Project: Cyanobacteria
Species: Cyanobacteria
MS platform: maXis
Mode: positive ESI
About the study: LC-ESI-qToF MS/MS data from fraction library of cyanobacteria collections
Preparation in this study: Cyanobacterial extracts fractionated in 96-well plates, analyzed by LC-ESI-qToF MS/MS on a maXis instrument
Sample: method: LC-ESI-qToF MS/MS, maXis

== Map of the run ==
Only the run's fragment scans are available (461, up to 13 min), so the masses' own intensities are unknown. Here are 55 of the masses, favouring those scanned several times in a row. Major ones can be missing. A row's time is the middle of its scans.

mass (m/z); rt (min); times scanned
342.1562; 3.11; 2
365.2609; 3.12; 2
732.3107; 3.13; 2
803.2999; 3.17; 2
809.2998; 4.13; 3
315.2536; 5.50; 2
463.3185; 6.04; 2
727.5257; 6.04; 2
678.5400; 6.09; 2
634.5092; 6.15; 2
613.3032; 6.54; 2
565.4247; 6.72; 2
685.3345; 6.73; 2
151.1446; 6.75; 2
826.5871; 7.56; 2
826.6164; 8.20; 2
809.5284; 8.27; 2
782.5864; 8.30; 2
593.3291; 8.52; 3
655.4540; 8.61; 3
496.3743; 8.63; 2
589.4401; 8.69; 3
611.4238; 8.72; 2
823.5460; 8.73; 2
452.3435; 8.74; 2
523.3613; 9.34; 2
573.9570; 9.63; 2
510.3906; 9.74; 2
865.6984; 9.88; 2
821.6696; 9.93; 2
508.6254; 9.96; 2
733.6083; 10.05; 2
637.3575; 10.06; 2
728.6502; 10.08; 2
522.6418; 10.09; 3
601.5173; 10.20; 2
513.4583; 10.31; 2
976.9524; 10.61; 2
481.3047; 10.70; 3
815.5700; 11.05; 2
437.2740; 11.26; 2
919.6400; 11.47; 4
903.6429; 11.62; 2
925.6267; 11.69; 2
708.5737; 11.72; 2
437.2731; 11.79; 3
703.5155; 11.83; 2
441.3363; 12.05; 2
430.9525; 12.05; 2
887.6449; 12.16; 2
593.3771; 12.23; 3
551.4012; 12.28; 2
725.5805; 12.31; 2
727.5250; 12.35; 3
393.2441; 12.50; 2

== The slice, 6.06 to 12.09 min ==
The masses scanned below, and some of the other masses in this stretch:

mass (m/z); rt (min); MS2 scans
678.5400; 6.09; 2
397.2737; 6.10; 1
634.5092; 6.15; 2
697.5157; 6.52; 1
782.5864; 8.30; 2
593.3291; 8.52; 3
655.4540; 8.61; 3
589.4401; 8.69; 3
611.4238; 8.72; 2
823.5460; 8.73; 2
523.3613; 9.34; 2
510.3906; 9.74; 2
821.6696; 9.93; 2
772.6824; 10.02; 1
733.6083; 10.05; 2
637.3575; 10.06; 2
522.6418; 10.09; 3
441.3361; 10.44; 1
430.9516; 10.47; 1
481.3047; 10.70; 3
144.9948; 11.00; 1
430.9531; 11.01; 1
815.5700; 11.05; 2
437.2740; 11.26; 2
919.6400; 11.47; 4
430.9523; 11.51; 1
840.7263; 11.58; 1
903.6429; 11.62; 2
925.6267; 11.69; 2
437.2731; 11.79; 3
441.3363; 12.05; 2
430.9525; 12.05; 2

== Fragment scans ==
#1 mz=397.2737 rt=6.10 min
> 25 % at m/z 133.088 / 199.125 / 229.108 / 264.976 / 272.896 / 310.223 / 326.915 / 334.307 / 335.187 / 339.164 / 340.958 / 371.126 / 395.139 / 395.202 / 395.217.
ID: Tentative composition C26H37O3+. A better scan would help confirm this.

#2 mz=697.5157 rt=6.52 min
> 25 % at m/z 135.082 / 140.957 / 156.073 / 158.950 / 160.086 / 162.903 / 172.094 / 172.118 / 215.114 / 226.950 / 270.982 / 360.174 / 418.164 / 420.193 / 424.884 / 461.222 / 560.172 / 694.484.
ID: Tentative composition C40H70N2NaO6+. Another ion of the same compound would help confirm this.

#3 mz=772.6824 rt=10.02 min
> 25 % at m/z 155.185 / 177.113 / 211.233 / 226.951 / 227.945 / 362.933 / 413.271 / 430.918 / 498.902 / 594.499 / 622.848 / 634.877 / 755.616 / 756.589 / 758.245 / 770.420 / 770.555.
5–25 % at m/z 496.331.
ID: Tentative composition C49H90NO5+. Much of the strong signal is not assigned to this ion.

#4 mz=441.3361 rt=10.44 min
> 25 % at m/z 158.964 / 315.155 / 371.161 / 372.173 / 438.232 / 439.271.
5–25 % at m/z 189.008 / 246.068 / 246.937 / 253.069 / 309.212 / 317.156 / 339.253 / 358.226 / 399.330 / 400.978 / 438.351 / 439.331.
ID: Tentative composition C24H50KO4+. Another ion of the same compound would help confirm this.

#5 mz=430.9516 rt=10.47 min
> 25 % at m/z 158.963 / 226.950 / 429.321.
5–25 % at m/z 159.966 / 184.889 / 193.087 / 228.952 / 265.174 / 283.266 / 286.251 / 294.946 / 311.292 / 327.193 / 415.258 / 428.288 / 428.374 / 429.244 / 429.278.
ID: Reads as inorganic or metal-containing ion. A better scan would help confirm this. Estimated probability 0.76.

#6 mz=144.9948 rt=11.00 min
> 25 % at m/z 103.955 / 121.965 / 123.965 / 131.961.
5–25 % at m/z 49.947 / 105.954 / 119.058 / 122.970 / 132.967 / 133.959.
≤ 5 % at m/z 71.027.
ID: Reads as inorganic or metal-containing ion. Estimated probability 0.80.

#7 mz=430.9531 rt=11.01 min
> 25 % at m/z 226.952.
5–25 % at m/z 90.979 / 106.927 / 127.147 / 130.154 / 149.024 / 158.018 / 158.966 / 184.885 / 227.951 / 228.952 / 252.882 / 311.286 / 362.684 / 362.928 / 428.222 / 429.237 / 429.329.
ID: Reads as inorganic or metal-containing ion. A better scan would help confirm this. Estimated probability 0.68.

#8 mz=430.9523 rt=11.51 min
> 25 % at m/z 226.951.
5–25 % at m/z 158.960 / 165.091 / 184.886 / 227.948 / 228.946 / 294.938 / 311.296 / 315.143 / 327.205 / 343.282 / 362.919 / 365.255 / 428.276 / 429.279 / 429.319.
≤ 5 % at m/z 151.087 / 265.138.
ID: Reads as inorganic or metal-containing ion. Estimated probability 0.80.

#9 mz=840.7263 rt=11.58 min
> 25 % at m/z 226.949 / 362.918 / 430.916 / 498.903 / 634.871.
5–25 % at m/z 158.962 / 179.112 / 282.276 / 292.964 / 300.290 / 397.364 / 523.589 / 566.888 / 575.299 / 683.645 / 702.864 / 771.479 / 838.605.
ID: Tentative composition C50H98NO8+. Much of the strong signal is not assigned to this ion.

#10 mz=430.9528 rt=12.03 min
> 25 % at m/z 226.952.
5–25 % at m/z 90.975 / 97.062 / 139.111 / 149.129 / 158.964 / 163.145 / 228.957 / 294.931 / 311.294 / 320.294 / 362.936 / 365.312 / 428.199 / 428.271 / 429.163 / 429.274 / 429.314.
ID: Reads as inorganic or metal-containing ion. A better scan would help confirm this. Estimated probability 0.68.

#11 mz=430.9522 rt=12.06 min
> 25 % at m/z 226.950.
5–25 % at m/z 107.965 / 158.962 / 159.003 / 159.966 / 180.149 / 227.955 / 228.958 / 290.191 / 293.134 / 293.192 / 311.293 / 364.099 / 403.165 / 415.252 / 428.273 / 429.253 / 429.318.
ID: Reads as inorganic or metal-containing ion. A better scan would help confirm this. Estimated probability 0.75.

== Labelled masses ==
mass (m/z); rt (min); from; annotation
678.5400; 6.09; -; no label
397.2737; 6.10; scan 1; tentatively C26H37O3+
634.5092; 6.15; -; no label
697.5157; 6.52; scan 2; tentatively C40H70N2NaO6+
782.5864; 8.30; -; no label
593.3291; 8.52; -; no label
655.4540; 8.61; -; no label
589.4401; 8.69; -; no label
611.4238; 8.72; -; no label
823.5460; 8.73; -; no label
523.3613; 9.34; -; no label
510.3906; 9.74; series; probably a PEG-type polymer or detergent, in a series with steps of C2H4O
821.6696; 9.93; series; probably a PEG-type polymer or detergent, in a series with steps of C2H4O
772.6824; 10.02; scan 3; tentatively C49H90NO5+ (the spectrum may be mixed)
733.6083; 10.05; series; probably a PEG-type polymer or detergent, in a series with steps of C2H4O
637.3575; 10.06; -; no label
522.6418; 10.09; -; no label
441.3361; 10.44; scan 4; tentatively C24H50KO4+
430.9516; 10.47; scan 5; probably an inorganic or metal-containing ion
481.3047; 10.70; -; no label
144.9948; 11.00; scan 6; probably an inorganic or metal-containing ion
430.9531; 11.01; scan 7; probably an inorganic or metal-containing ion
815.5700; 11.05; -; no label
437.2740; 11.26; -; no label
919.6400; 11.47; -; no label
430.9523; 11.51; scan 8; probably an inorganic or metal-containing ion
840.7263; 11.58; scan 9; tentatively C50H98NO8+ (the spectrum may be mixed)
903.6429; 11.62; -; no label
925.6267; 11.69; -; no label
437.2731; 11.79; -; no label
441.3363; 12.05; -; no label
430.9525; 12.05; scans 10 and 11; probably an inorganic or metal-containing ion